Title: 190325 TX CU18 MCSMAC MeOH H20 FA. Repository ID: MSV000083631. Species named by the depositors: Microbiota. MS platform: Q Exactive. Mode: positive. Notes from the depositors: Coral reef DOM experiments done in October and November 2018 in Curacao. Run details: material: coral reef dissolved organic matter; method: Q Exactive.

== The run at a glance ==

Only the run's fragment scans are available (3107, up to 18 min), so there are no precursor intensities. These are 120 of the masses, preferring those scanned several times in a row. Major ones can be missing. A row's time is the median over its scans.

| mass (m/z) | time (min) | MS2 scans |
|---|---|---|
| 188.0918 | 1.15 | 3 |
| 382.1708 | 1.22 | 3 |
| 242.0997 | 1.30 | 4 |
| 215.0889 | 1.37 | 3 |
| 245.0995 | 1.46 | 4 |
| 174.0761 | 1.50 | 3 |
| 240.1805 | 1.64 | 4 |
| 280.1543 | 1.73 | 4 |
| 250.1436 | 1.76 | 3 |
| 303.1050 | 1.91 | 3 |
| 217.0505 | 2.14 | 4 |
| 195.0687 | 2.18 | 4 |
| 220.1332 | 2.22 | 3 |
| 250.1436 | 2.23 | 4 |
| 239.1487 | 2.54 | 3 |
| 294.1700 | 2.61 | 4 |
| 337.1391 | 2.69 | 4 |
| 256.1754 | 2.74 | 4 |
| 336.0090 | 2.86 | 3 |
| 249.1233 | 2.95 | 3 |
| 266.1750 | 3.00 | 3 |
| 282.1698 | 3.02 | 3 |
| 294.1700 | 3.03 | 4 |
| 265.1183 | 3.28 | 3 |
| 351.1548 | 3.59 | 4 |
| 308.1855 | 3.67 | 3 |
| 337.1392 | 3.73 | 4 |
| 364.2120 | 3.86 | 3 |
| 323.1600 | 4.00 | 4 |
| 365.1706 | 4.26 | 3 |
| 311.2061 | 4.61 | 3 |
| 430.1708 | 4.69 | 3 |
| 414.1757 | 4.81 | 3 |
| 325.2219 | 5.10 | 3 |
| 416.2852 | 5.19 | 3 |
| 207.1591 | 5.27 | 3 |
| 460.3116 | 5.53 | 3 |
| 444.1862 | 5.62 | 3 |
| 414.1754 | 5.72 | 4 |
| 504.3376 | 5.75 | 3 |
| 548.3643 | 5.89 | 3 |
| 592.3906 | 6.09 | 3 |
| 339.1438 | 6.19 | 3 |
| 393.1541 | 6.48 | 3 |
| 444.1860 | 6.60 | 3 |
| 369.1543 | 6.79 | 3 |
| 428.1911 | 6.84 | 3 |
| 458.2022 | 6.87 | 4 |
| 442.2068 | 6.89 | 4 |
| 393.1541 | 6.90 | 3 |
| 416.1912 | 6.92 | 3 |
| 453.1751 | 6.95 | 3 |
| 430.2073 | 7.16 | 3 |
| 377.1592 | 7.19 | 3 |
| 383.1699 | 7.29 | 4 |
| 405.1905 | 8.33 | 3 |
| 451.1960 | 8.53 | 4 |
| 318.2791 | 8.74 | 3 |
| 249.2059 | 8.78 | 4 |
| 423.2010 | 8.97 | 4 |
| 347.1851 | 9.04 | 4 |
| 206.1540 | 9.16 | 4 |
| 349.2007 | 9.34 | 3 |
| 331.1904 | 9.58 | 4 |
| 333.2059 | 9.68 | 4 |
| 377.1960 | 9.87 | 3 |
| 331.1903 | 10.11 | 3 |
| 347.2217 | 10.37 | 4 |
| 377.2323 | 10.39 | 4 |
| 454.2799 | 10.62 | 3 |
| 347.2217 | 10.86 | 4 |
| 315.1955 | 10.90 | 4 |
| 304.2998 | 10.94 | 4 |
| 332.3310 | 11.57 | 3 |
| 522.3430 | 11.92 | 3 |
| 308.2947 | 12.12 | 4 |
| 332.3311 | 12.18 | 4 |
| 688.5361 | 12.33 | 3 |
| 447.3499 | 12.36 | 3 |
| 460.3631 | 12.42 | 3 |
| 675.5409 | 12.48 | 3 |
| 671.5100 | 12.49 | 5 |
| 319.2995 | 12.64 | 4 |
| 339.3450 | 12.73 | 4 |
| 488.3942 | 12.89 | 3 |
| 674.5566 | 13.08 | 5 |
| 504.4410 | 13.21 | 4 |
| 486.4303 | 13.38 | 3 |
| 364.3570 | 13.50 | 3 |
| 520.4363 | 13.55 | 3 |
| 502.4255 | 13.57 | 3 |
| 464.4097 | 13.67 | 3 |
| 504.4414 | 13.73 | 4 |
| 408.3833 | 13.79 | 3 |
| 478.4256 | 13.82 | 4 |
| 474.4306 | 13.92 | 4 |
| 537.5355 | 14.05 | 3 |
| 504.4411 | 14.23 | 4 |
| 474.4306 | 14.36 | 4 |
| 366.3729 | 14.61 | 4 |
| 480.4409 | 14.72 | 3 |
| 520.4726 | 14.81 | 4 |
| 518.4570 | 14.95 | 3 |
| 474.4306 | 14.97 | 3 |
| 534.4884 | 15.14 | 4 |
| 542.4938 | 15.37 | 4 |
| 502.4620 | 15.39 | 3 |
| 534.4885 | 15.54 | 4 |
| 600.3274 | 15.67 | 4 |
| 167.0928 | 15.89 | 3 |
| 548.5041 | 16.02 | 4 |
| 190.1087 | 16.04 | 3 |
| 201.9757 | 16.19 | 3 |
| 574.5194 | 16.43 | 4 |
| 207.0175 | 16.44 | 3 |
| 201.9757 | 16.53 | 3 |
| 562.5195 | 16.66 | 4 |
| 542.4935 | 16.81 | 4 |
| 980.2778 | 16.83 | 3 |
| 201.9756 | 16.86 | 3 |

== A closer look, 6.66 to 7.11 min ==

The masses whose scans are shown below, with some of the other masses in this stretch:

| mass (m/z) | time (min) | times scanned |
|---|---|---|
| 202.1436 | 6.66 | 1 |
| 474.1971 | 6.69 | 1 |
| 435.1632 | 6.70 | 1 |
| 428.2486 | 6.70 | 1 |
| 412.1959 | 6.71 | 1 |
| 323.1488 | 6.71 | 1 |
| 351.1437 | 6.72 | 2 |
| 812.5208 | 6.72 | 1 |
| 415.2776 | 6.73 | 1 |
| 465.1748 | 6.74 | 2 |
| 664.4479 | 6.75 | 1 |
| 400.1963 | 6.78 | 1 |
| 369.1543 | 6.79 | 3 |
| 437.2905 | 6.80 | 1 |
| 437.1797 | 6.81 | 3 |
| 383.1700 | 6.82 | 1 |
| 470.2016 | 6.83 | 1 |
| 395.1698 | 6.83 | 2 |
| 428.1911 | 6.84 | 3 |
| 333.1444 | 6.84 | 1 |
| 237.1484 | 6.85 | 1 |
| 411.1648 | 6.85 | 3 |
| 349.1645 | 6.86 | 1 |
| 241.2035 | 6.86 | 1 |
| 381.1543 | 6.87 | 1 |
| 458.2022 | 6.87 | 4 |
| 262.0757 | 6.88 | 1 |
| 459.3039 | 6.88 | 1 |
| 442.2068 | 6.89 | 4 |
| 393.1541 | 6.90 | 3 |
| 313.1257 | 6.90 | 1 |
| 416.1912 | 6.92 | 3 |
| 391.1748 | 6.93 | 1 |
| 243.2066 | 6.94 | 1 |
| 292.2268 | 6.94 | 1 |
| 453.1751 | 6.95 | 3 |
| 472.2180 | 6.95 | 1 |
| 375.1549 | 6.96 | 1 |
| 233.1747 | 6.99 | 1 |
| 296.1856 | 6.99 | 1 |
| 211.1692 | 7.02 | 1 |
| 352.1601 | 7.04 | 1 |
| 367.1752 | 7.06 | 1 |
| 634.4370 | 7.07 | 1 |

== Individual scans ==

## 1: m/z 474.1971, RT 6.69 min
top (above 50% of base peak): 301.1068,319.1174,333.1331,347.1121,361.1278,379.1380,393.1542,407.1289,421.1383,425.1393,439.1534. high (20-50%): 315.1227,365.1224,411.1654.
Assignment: Ion C21H32NO11+, likely [M+NH4]+ of C21H28O11; structure open.

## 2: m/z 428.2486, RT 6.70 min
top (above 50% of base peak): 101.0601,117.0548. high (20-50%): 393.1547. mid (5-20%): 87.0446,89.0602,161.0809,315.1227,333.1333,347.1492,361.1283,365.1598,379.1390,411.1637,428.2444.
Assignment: Fragments with one fitting formula: 161.0809 C7H13O4+, 117.0548 C5H9O3+, 101.0601 C5H9O2+, 89.0602 C4H9O2+, 87.0446 C4H7O2+. Ranked ion formulas (unconfirmed): C18H38NO10+, score 0.13. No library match.

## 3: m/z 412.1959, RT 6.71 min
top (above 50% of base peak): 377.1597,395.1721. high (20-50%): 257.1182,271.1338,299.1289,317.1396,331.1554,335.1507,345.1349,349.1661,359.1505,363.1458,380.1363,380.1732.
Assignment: Ion C20H30NO8+, likely [M+NH4]+ of C20H26O8; structure open.
Peak formulas, by exact mass: 271.1338 C17H19O3+; 299.1289 C18H19O4+; 317.1396 C18H21O5+; 331.1554 C19H23O5+; 335.1507 C18H23O6+; 345.1349 C19H21O6+; 349.1661 C19H25O6+; 359.1505 C20H23O6+; 377.1597 C20H25O7+; 395.1721 C20H27O8+

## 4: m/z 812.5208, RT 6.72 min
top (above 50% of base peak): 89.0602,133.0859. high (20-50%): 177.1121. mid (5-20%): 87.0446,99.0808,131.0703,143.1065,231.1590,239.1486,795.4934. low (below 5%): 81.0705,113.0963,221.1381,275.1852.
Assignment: Ion C36H78NO18+, likely [M+NH4]+ of C36H74O18; structure open.
Peak formulas, by exact mass: 81.0705 C6H9+; 87.0446 C4H7O2+; 89.0602 C4H9O2+; 99.0808 C6H11O+; 113.0963 C7H13O+; 131.0703 C6H11O3+; 133.0859 C6H13O3+; 143.1065 C8H15O2+; 177.1121 C8H17O4+; 221.1381 C10H21O5+; 231.1590 C12H23O4+; 239.1486 C10H23O6+; 275.1852 C14H27O5+

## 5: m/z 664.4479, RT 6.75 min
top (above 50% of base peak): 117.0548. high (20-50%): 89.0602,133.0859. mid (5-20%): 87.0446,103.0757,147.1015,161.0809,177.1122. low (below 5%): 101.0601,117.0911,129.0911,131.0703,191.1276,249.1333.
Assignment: Ion C30H66NO14+, likely [M+NH4]+ of C30H62O14; structure open. Class: Organooxygen compounds.
Peak formulas, by exact mass: 87.0446 C4H7O2+; 89.0602 C4H9O2+; 103.0757 C5H11O2+; 117.0548 C5H9O3+; 133.0859 C6H13O3+; 147.1015 C7H15O3+; 161.0809 C7H13O4+; 177.1122 C8H17O4+; 191.1276 C9H19O4+

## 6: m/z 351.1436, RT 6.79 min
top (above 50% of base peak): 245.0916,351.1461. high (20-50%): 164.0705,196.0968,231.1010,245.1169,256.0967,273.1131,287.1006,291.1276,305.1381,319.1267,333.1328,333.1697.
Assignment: Ion C18H23O7+, likely [M+H]+ of C18H22O7; structure open.

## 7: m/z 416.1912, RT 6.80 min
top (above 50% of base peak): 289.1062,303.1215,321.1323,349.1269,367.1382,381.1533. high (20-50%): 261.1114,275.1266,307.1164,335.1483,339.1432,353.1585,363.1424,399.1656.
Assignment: Best ion formula, uncertain: C19H30NO9+. This spectrum alone may not be enough to confirm it.

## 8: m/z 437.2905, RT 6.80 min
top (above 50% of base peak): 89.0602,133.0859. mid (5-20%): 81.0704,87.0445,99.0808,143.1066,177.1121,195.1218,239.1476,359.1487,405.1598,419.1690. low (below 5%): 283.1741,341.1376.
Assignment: Best ion formula, uncertain: C25H41O6+.
Peak formulas, by exact mass: 81.0704 C6H9+; 87.0445 C4H7O2+; 99.0808 C6H11O+; 143.1066 C8H15O2+

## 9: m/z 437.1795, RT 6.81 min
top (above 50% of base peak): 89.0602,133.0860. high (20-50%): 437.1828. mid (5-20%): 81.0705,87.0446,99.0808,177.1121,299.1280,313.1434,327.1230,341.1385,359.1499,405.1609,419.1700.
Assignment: Ion C22H29O9+, likely [M+H]+ of C22H28O9; structure open. A better scan would help confirm this.
Peak formulas, by exact mass: 81.0705 C6H9+; 87.0446 C4H7O2+; 89.0602 C4H9O2+; 99.0808 C6H11O+; 133.0860 C6H13O3+; 177.1121 C8H17O4+; 299.1280 C18H19O4+; 313.1434 C19H21O4+; 327.1230 C19H19O5+; 341.1385 C20H21O5+; 359.1499 C20H23O6+; 419.1700 C22H27O8+; 437.1828 precursor

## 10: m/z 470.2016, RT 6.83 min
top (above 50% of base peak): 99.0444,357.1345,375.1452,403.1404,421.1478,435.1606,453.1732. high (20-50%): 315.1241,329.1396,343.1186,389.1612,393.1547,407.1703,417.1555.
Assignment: Ion C22H32NO10+, likely [M+NH4]+ of C22H28O10; structure open.
Peak formulas, by exact mass: 99.0444 C5H7O2+; 329.1396 C19H21O5+; 343.1186 C19H19O6+; 357.1345 C20H21O6+; 375.1452 C20H23O7+; 389.1612 C21H25O7+; 393.1547 C20H25O8+; 403.1404 C21H23O8+; 407.1703 C21H27O8+; 417.1555 C22H25O8+

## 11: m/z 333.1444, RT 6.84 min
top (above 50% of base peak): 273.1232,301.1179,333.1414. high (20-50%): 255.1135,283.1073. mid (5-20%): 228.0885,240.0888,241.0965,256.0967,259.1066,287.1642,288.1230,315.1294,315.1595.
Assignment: Mass differences fit CH4O to 301.1179, CH3NO to 288.1230, C2H4O2 to 273.1232. No formula scored well. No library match.

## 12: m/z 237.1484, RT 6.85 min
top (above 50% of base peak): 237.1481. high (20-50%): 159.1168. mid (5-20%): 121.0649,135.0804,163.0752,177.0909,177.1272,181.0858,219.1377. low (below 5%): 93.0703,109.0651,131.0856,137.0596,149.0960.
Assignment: Ion C14H21O3+, likely [M+H]+ of C14H20O3; structure open.
Peak formulas, by exact mass: 93.0703 C7H9+; 109.0651 C7H9O+; 121.0649 C8H9O+; 131.0856 C10H11+; 135.0804 C9H11O+; 137.0596 C8H9O2+; 149.0960 C10H13O+; 159.1168 C12H15+; 163.0752 C10H11O2+; 177.0909 C11H13O2+; 177.1272 C12H17O+; 181.0858 C10H13O3+; 219.1377 C14H19O2+; 237.1481 precursor

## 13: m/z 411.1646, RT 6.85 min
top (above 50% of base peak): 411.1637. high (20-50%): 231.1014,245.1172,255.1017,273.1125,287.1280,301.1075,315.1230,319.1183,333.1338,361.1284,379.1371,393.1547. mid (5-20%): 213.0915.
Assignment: Ion formula C20H27O9+; adduct and structure open.
Peak formulas, by exact mass: 213.0915 C14H13O2+; 231.1014 C14H15O3+; 245.1172 C15H17O3+; 273.1125 C16H17O4+; 287.1280 C17H19O4+; 301.1075 C17H17O5+; 315.1230 C18H19O5+; 319.1183 C17H19O6+; 333.1338 C18H21O6+; 361.1284 C19H21O7+; 393.1547 C20H25O8+; 411.1637 precursor

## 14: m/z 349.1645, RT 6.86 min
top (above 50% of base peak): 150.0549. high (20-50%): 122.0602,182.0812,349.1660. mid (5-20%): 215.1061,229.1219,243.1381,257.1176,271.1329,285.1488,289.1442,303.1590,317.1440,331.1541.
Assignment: Ion C19H25O6+, likely [M+H]+ of C19H24O6; structure open. Some main peaks are unassigned, so the spectrum may be mixed.

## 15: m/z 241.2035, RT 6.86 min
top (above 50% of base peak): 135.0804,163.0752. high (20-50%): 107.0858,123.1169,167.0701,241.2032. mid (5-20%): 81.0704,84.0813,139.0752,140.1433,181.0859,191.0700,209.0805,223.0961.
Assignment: Fragments with one fitting formula: 140.1433 C9H18N+, 84.0813 C5H10N+. No formula scored well. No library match.

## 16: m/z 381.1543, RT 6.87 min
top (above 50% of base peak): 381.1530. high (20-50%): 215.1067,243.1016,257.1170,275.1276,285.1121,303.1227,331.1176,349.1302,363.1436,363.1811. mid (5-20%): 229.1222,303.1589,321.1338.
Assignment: Ion formula C19H25O8+; adduct and structure open.
Peak formulas, by exact mass: 215.1067 C14H15O2+; 229.1222 C15H17O2+; 243.1016 C15H15O3+; 257.1170 C16H17O3+; 275.1276 C16H19O4+; 285.1121 C17H17O4+; 303.1227 C17H19O5+; 303.1589 C18H23O4+; 321.1338 C17H21O6+; 331.1176 C18H19O6+; 363.1436 C19H23O7+; 381.1530 precursor

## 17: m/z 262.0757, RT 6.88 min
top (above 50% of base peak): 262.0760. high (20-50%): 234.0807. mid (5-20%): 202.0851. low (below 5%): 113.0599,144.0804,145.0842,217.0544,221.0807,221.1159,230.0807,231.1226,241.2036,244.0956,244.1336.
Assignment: Mass differences fit CO to 234.0807. Fragments with one fitting formula: 113.0599 C6H9O2+. No formula scored well. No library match.

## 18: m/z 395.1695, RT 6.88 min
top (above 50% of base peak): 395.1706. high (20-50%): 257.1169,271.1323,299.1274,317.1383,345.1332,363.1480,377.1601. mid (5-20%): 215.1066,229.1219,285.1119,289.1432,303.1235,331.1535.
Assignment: Ion C20H27O8+, likely [M+H]+ of C20H26O8; structure open.
Peak formulas, by exact mass: 215.1066 C14H15O2+; 229.1219 C15H17O2+; 257.1169 C16H17O3+; 285.1119 C17H17O4+; 289.1432 C17H21O4+; 303.1235 C17H19O5+; 317.1383 C18H21O5+; 345.1332 C19H21O6+; 377.1601 C20H25O7+; 395.1706 precursor

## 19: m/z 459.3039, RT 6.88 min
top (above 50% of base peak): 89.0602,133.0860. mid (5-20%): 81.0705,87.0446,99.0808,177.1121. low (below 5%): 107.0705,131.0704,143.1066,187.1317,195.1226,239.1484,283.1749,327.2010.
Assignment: Fragments with one fitting formula: 133.0860 C6H13O3+, 99.0808 C6H11O+, 89.0602 C4H9O2+, 87.0446 C4H7O2+, 81.0705 C6H9+. Commonly read as 133.0860 (polyethylene glycol unit), 89.0602 (polyethylene glycol unit), though other structures fit. Ranked ion formulas (unconfirmed): C21H44N2NaO7+, score 0.10. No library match.

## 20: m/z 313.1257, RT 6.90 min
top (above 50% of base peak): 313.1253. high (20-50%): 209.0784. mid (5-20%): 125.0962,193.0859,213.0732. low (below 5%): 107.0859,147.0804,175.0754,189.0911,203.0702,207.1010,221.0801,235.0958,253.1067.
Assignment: Ion C13H22NaO7+, likely [M+Na]+ of C13H22O7; structure open.
Candidates for C13H22O7 [M+Na]+, with the chance of each: COC(=O)CC(C)OC(=O)CC(C)OC(=O)CC(C)O (11%); not listed (89%)
Peak formulas, by exact mass: 107.0859 C8H11+; 125.0962 C8H13O+; 147.0804 C10H11O+; 175.0754 C11H11O2+; 189.0911 C12H13O2+; 193.0859 C11H13O3+; 203.0702 C12H11O3+; 209.0784 C9H14NaO4+; 213.0732 C8H14NaO5+; 253.1067 C13H17O5+; 313.1253 precursor

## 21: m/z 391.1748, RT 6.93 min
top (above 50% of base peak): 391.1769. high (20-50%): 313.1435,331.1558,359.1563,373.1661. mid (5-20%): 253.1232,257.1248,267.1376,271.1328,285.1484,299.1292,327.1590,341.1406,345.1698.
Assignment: Ion C21H27O7+, likely [M+H]+ of C21H26O7; structure open.
Peak formulas, by exact mass: 253.1232 C17H17O2+; 271.1328 C17H19O3+; 285.1484 C18H21O3+; 299.1292 C18H19O4+; 313.1435 C19H21O4+; 327.1590 C20H23O4+; 345.1698 C20H25O5+; 373.1661 C21H25O6+; 391.1769 precursor

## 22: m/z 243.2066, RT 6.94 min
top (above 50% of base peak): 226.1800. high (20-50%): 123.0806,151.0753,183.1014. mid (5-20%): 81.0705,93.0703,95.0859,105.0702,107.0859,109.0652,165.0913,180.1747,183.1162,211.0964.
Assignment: Best ion formula, uncertain: C13H27N2O2+. This spectrum alone may not be enough to confirm it.
Peak formulas, by exact mass: 81.0705 C6H9+; 93.0703 C7H9+; 95.0859 C7H11+; 105.0702 C8H9+; 107.0859 C8H11+; 109.0652 C7H9O+; 123.0806 C8H11O+; 180.1747 C12H22N+; 226.1800 C13H24NO2+

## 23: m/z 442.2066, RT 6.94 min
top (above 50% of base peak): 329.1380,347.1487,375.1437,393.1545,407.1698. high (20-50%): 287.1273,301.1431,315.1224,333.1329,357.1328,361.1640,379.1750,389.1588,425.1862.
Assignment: Ion C21H32NO9+, likely [M+NH4]+ of C21H28O9; structure open.

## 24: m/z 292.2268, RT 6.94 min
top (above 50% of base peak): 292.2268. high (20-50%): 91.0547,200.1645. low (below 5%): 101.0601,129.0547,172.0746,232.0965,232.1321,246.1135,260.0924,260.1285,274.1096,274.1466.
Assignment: Ion C18H30NO2+, likely [M]+ of C18H30NO2; structure open.
Candidates, with the chance of each: C[N+](C)(CCCCCCCCC(=O)O)Cc1ccccc1 as [M]+ (in silico) (14%); 11-(benzylamino)undecanoic acid, O=C(O)CCCCCCCCCCNCc1ccccc1 as [M+H]+ (3%); not listed (83%)
Peak formulas, by exact mass: 91.0547 C7H7+; 200.1645 C11H22NO2+; 292.2268 precursor

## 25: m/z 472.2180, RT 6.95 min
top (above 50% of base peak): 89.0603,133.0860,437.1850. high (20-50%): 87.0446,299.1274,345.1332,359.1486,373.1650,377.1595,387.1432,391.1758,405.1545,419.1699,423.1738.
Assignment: Ion C22H34NO10+, likely [M+NH4]+ of C22H30O10; structure open.
Peak formulas, by exact mass: 87.0446 C4H7O2+; 89.0603 C4H9O2+; 133.0860 C6H13O3+; 345.1332 C19H21O6+; 373.1650 C21H25O6+; 377.1595 C20H25O7+; 391.1758 C21H27O7+; 405.1545 C21H25O8+; 419.1699 C22H27O8+

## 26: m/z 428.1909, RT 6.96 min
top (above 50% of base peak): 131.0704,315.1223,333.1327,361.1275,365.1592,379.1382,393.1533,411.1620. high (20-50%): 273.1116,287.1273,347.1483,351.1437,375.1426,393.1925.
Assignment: Ion formula C20H30NO9+; adduct and structure open.

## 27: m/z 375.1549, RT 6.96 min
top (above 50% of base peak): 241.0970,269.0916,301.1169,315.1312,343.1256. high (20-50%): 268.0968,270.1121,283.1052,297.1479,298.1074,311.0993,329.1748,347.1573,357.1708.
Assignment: No formula scored well. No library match.

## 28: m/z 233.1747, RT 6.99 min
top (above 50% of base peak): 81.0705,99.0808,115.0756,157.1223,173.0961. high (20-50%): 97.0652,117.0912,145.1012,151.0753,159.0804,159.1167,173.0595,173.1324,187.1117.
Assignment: Ion formula C12H25O4+; adduct and structure open.
Peak formulas, by exact mass: 81.0705 C6H9+; 97.0652 C6H9O+; 99.0808 C6H11O+; 115.0756 C6H11O2+; 117.0912 C6H13O2+; 145.1012 C11H13+; 157.1223 C9H17O2+

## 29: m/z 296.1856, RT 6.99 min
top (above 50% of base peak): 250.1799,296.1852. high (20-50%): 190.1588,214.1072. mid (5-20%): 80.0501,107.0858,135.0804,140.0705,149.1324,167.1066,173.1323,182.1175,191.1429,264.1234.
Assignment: Ion C16H26NO4+, likely [M+H]+ of C16H25NO4; structure open.
Peak formulas, by exact mass: 80.0501 C5H6N+; 107.0858 C8H11+; 135.0804 C9H11O+; 140.0705 C7H10NO2+; 149.1324 C11H17+; 167.1066 C10H15O2+; 173.1323 C13H17+; 182.1175 C10H16NO2+; 190.1588 C13H20N+; 191.1429 C13H19O+; 214.1072 C10H16NO4+; 250.1799 C15H24NO2+; 296.1852 precursor

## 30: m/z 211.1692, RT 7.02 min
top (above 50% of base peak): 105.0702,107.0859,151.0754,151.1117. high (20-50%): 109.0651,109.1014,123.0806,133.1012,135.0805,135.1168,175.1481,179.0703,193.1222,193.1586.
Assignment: Mass differences fit H2O to 193.1586, 2 H2O to 175.1481. Fragments with one fitting formula: 151.1117 C10H15O+, 135.1168 C10H15+, 123.0806 C8H11O+, 109.1014 C8H13+, 109.0651 C7H9O+, 107.0859 C8H11+. No formula scored well. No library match.

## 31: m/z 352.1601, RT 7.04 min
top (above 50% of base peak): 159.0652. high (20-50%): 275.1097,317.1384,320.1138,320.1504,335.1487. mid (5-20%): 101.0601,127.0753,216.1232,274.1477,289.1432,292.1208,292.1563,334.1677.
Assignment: Best ion formula, uncertain: C14H26NO9+.

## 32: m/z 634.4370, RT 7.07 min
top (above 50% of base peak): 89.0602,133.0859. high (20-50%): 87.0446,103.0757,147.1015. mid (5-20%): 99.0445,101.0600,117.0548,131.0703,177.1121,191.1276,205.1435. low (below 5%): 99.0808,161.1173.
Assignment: Ion C29H64NO13+, likely [M+NH4]+ of C29H60O13; structure open. Class: Organooxygen compounds.
Peak formulas, by exact mass: 87.0446 C4H7O2+; 89.0602 C4H9O2+; 99.0445 C5H7O2+; 99.0808 C6H11O+; 101.0600 C5H9O2+; 103.0757 C5H11O2+; 117.0548 C5H9O3+; 131.0703 C6H11O3+; 133.0859 C6H13O3+; 147.1015 C7H15O3+; 177.1121 C8H17O4+; 191.1276 C9H19O4+; 205.1435 C10H21O4+

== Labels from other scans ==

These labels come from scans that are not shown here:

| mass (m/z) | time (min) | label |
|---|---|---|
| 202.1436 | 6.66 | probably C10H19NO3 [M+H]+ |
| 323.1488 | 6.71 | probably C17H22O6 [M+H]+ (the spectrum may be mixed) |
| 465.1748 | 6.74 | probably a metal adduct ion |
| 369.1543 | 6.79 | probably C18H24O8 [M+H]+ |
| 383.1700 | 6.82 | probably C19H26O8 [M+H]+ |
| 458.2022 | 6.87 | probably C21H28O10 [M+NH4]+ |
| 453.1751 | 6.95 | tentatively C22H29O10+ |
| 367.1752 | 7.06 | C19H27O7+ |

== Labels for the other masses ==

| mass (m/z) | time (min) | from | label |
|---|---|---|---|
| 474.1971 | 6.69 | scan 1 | probably C21H28O11 [M+NH4]+ |
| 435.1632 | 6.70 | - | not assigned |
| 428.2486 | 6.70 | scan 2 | not assigned |
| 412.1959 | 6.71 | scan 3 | probably C20H26O8 [M+NH4]+ |
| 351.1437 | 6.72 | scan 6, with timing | probably [M+H-H2O]+ of the molecule that gives 369.1543 (C18H24O8) |
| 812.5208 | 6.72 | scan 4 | probably C36H74O18 [M+NH4]+ |
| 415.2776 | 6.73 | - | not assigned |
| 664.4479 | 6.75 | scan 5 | probably C30H62O14 [M+NH4]+, in a PEG-type series, so probably a contaminant |
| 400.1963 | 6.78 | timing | probably [M+NH4]+ of the molecule that gives 383.1700 (C19H26O8) |
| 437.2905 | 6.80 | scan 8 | tentatively C25H41O6+ |
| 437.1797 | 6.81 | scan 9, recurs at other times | probably C22H28O9 [M+H]+ (perhaps background, or a peak's tail) |
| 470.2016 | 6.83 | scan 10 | probably C22H28O10 [M+NH4]+ |
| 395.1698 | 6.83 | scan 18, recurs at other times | probably C20H26O8 [M+H]+ (perhaps background, or a peak's tail) |
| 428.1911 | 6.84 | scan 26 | probably C20H30NO9+ |
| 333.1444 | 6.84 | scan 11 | not assigned |
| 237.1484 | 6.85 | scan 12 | probably C14H20O3 [M+H]+ |
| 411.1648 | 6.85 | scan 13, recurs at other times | C20H27O9+ (perhaps background, or a peak's tail) |
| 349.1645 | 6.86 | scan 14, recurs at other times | probably C19H24O6 [M+H]+ (the spectrum may be mixed) (perhaps background, or a peak's tail) |
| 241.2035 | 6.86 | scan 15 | not assigned |
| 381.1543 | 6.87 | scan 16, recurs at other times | C19H25O8+ (perhaps background, or a peak's tail) |
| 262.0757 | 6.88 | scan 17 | not assigned |
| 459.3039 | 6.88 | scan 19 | not assigned |
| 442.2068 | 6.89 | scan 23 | probably C21H28O9 [M+NH4]+ |
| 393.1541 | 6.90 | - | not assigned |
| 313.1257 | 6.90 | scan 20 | probably C13H22O7 [M+Na]+ |
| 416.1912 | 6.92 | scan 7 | tentatively C19H30NO9+ |
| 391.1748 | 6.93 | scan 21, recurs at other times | probably C21H26O7 [M+H]+ (perhaps background, or a peak's tail) |
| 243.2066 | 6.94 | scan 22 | tentatively C13H27N2O2+ |
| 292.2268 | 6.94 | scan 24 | probably C18H30NO2 [M]+ |
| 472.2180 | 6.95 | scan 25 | probably C22H30O10 [M+NH4]+ |
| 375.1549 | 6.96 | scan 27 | not assigned |
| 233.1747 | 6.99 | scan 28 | C12H25O4+ |
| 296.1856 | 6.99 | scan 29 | probably C16H25NO4 [M+H]+ |
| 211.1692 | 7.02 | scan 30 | not assigned |
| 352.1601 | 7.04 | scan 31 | tentatively C14H26NO9+ |
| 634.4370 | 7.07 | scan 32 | probably C29H60O13 [M+NH4]+ |

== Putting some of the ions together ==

- At 6.79 min, 2 masses probably come from one molecule, C18H24O8: 369.1543 [M+H]+ and 351.1437 [M+H-H2O]+.
- At 6.82 min, 2 masses probably come from one molecule, C19H26O8: 383.1700 [M+H]+ and 400.1963 [M+NH4]+.